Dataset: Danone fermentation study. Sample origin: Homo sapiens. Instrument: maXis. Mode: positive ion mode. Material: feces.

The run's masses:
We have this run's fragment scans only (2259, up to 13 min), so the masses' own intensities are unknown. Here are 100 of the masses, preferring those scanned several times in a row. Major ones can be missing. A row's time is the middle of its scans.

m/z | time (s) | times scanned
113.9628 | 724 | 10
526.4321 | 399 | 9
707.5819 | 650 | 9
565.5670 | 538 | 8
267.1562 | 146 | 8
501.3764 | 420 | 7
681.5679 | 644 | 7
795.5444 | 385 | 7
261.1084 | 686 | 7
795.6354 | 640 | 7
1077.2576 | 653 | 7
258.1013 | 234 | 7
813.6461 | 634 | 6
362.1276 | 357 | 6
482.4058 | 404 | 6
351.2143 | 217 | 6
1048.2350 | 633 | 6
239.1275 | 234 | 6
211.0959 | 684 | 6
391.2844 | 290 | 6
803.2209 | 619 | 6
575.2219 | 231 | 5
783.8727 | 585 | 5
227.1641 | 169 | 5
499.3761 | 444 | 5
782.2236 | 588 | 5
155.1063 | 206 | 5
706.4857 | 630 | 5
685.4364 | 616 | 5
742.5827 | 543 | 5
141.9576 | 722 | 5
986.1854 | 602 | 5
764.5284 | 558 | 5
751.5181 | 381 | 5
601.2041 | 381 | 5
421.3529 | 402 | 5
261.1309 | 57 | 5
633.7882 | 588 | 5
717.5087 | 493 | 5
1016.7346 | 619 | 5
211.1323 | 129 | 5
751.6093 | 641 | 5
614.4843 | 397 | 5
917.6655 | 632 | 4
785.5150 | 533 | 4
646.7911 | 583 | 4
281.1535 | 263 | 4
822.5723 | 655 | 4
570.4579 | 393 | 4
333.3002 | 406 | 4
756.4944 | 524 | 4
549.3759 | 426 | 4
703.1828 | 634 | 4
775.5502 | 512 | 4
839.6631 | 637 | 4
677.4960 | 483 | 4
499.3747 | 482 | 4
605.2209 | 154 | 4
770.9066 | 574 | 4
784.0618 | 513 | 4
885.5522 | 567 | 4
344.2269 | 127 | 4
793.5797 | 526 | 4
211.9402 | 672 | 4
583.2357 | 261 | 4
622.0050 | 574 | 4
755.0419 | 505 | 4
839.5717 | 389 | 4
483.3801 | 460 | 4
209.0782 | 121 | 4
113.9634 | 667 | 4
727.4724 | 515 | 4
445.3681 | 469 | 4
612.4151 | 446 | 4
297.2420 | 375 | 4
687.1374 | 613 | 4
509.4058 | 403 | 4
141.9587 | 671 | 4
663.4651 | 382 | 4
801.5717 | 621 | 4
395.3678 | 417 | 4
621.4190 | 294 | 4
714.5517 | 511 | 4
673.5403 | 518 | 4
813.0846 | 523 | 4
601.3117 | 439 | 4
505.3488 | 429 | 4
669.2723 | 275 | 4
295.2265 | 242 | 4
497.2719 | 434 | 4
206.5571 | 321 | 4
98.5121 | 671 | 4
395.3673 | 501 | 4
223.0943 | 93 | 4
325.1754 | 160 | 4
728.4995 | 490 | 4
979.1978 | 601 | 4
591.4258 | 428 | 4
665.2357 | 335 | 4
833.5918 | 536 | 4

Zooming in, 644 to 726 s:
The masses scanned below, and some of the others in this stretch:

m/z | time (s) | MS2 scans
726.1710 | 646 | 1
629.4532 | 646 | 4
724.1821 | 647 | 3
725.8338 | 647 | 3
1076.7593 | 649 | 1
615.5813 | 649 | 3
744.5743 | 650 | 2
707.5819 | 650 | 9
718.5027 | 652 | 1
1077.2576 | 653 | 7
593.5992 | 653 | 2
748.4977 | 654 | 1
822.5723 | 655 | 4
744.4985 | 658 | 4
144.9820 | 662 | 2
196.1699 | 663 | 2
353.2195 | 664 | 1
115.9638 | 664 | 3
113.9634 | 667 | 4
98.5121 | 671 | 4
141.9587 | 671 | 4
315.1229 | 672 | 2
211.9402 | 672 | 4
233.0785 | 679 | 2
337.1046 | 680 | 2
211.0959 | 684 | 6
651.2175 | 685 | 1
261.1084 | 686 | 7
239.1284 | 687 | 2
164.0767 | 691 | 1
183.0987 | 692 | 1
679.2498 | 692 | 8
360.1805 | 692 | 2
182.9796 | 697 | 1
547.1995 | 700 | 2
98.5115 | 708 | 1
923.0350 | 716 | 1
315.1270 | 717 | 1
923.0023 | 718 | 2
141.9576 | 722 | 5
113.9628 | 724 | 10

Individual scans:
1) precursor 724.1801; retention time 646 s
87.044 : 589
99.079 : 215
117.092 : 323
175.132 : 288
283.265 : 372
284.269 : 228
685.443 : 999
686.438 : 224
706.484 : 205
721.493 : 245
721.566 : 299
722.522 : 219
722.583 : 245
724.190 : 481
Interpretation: Small ions: 117.092 C6H13O2+, 87.044 C4H7O2+.

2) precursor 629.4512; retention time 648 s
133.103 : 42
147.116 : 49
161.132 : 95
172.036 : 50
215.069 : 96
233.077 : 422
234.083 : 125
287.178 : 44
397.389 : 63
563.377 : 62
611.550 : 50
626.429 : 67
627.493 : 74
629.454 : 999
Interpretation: Ion formula probably C37H61N2O6+. This scan alone may not settle the call. Confidence 0.78.
Assigned peaks:
147.116 = C11H15+
161.132 = C12H17+
172.036 = C7H8O5+•
215.069 = C13H11O3+
233.077 = C8H13N2O6+
287.178 = C22H23+
629.454 = C37H61N2O6+ (precursor)

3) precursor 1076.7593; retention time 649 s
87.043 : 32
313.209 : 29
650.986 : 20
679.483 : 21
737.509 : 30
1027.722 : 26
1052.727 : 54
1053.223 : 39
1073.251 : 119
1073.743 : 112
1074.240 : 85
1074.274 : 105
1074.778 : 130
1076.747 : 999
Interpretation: Small ions: 87.043 C4H7O2+.

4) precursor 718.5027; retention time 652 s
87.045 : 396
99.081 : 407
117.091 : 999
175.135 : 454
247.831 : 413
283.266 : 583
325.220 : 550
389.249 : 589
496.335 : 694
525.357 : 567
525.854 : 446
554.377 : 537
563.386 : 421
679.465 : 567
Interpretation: Small ions: 117.091 C6H13O2+, 99.081 C6H11O+.

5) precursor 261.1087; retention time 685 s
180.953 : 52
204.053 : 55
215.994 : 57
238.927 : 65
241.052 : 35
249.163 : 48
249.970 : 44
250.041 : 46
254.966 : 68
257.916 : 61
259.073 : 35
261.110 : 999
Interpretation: Ion formula probably C13H18NaO4+. Another ion of the same compound would help confirm this.

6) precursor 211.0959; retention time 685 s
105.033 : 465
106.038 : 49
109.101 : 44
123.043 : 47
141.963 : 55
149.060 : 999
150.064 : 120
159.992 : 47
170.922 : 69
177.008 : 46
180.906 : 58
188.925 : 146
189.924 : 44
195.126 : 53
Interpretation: [M+H]+ of C11H14O4, probably 2-(2-Hydroxyethoxy)ethyl benzoate, O=C(OCCOCCO)c1ccccc1. Confidence 0.72. Likely class: Benzene and substituted derivatives. This scan alone may not settle the call.
Chance of each structure for C11H14O4 [M+H]+:
2-(2-Hydroxyethoxy)ethyl benzoate, O=C(OCCOCCO)c1ccccc1: 0.72
not listed: 0.28
Assigned peaks:
105.033 = C7H5O+ benzoyl
109.101 = C8H13+
123.043 = C7H7O2+
149.060 = C9H9O2+

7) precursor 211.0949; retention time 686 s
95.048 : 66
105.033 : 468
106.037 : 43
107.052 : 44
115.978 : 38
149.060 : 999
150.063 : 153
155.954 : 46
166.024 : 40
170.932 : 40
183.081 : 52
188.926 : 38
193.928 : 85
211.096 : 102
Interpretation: [M+H]+ of C11H14O4; best candidate, uncertain: 2-(2-Hydroxyethoxy)ethyl benzoate, O=C(OCCOCCO)c1ccccc1. Confidence 0.67. Likely class: Benzene and substituted derivatives. This scan alone may not settle the call.
Chance of each structure for C11H14O4 [M+H]+:
2-(2-Hydroxyethoxy)ethyl benzoate, O=C(OCCOCCO)c1ccccc1: 0.67
not listed: 0.33
Assigned peaks:
105.033 = C7H5O+
149.060 = C9H9O2+
211.096 = C11H15O4+ (precursor)

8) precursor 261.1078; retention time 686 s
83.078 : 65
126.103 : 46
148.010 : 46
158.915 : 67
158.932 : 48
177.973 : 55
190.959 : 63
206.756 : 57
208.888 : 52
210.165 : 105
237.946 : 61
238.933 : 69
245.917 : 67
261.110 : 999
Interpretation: Ion formula probably C13H18NaO4+. Another ion of the same compound would help confirm this.

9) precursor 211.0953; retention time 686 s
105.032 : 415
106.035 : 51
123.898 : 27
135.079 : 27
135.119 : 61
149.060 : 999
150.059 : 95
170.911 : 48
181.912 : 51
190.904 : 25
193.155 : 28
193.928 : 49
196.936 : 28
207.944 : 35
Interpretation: [M+H]+ of C11H14O4; best candidate, uncertain: 2-(2-Hydroxyethoxy)ethyl benzoate, O=C(OCCOCCO)c1ccccc1. Confidence 0.68. Likely class: Benzene and substituted derivatives. This scan alone may not settle the call.
Chance of each structure for C11H14O4 [M+H]+:
2-(2-Hydroxyethoxy)ethyl benzoate, O=C(OCCOCCO)c1ccccc1: 0.68
not listed: 0.32
Assigned peaks:
149.060 = C9H9O2+

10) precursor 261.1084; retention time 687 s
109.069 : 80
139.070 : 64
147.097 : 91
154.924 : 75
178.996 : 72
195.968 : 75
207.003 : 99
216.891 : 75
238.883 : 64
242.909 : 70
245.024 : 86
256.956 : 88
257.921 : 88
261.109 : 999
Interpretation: Ion formula probably C13H18NaO4+. Another ion of the same compound would help confirm this.

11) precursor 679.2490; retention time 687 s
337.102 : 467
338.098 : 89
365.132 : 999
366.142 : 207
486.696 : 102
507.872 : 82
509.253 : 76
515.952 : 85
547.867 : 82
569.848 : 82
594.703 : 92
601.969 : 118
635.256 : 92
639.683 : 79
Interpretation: Ion formula probably C35H35N8O5S+. This scan alone may not settle the call. Confidence 0.73.
Chance of each structure for C35H34N8O5S [M+H]+:
[C-]#[N+]C(=Cc1cc2c(s1)-c1ccc(N(C)CCOC(=O)NCc3ccc(COc4nc(N)nc5nc[nH]c45)cc3)cc1C2(C)C)C(=O)OC: 0.19
COC(=O)C(C#N)=Cc1cc2c(s1)-c1ccc(N(C)CCOC(=O)NCc3ccc(COc4nc(N)nc5nc[nH]c45)cc3)cc1C2(C)C: 0.07
not listed: 0.74
Assigned peaks:
509.253 = C31H33N4O3+
635.256 = C34H35N8O3S+

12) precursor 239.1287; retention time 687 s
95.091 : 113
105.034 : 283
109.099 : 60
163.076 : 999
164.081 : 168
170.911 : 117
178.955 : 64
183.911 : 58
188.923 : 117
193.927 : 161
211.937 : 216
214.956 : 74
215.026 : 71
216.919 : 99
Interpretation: Composition C13H19O4+; not identified further. This scan alone may not settle the call.

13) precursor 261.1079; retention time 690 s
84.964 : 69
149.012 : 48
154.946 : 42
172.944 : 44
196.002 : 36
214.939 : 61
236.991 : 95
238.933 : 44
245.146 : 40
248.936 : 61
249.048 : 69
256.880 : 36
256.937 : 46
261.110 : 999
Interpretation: Ion formula probably C13H18NaO4+. Another ion of the same compound would help confirm this.

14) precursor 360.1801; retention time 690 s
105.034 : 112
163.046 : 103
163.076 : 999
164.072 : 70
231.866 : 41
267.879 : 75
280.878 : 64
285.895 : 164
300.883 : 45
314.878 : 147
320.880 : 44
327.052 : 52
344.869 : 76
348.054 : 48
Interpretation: Ion formula probably C20H26NO5+. Confidence 0.86.
Assigned peaks:
105.034 = C7H5O+
163.076 = C10H11O2+

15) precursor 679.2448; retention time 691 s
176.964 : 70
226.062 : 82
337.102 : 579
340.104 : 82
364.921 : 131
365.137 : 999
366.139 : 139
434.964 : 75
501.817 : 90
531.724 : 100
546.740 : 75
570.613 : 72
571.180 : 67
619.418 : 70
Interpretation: Likely formula C35H34N8O5S ([M+H]+, ion C35H35N8O5S+). Confidence 0.80.
Chance of each structure for C35H34N8O5S [M+H]+:
[C-]#[N+]C(=Cc1cc2c(s1)-c1ccc(N(C)CCOC(=O)NCc3ccc(COc4nc(N)nc5nc[nH]c45)cc3)cc1C2(C)C)C(=O)OC: 0.31
COC(=O)C(C#N)=Cc1cc2c(s1)-c1ccc(N(C)CCOC(=O)NCc3ccc(COc4nc(N)nc5nc[nH]c45)cc3)cc1C2(C)C: 0.11
not listed: 0.58
Assigned peaks:
340.104 = C16H14N5O4+

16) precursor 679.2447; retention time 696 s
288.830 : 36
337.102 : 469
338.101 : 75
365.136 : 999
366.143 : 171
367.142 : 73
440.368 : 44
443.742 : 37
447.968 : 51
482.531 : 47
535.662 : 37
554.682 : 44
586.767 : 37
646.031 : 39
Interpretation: Likely formula C35H34N8O5S ([M+H]+, ion C35H35N8O5S+). This scan alone may not settle the call. Confidence 0.71.
Chance of each structure for C35H34N8O5S [M+H]+:
[C-]#[N+]C(=Cc1cc2c(s1)-c1ccc(N(C)CCOC(=O)NCc3ccc(COc4nc(N)nc5nc[nH]c45)cc3)cc1C2(C)C)C(=O)OC: 0.25
COC(=O)C(C#N)=Cc1cc2c(s1)-c1ccc(N(C)CCOC(=O)NCc3ccc(COc4nc(N)nc5nc[nH]c45)cc3)cc1C2(C)C: 0.12
not listed: 0.63

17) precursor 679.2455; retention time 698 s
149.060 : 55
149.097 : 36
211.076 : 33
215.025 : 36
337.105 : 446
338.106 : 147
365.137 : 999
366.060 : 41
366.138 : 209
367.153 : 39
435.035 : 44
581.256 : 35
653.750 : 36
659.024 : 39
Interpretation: Ion formula probably C35H35N8O5S+. This scan alone may not settle the call. Confidence 0.73.
Chance of each structure for C35H34N8O5S [M+H]+:
[C-]#[N+]C(=Cc1cc2c(s1)-c1ccc(N(C)CCOC(=O)NCc3ccc(COc4nc(N)nc5nc[nH]c45)cc3)cc1C2(C)C)C(=O)OC: 0.13
COC(=O)C(C#N)=Cc1cc2c(s1)-c1ccc(N(C)CCOC(=O)NCc3ccc(COc4nc(N)nc5nc[nH]c45)cc3)cc1C2(C)C: 0.07
not listed: 0.80

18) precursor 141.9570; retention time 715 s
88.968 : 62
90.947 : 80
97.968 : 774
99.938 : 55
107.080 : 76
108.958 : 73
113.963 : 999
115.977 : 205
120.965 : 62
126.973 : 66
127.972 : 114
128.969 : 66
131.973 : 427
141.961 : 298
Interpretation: Reads as inorganic or metal-containing ion. Confidence 0.80.

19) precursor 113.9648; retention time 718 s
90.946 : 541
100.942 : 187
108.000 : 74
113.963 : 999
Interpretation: Reads as inorganic or metal-containing ion. This scan alone may not settle the call. Confidence 0.76.

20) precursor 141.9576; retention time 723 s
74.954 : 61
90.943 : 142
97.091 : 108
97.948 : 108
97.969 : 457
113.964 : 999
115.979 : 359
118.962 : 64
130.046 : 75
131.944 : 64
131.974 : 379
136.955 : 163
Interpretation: Reads as inorganic or metal-containing ion. Confidence 0.80.

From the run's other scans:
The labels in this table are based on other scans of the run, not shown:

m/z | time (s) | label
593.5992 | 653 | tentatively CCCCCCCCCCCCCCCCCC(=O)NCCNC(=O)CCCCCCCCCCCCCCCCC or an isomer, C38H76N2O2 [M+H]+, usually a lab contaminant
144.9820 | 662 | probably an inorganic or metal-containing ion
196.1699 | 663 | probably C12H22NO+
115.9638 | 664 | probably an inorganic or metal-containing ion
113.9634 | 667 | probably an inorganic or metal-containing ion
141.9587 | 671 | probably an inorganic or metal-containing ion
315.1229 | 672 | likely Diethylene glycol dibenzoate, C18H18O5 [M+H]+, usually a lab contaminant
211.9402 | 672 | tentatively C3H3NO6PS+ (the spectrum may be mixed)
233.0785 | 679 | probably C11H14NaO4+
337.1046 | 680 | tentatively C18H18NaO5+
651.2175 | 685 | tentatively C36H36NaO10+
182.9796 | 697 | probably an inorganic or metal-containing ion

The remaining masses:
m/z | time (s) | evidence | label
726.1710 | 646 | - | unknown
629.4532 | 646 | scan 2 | tentatively C37H61N2O6+
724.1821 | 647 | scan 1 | unknown
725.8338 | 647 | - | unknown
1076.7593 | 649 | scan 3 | unknown
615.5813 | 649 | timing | probably [M+Na]+ of the molecule that gives 593.5992 (C38H76N2O2), usually a lab contaminant
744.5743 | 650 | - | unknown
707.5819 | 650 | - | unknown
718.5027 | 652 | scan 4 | unknown
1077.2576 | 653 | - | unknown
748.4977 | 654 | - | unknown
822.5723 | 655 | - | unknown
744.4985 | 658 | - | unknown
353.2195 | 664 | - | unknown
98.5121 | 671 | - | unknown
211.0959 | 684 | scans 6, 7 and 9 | likely 2-(2-Hydroxyethoxy)ethyl benzoate, C11H14O4 [M+H]+, usually a lab contaminant
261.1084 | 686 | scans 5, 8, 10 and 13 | tentatively C13H18NaO4+
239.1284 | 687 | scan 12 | probably C13H19O4+
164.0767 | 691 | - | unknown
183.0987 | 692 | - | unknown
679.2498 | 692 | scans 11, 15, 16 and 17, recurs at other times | probably C35H34N8O5S [M+H]+ (perhaps background, or a peak's tail)
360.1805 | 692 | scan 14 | tentatively C20H26NO5+
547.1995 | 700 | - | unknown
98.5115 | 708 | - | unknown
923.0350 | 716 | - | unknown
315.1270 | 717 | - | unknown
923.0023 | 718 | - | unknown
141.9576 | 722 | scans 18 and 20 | probably an inorganic or metal-containing ion
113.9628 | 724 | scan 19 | probably an inorganic or metal-containing ion

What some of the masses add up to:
- At 653 s, 2 masses probably come from one molecule, tentatively CCCCCCCCCCCCCCCCCC(=O)NCCNC(=O)CCCCCCCCCCCCCCCCC or an isomer (C38H76N2O2), usually a lab contaminant: 593.5992 [M+H]+ and 615.5813 [M+Na]+.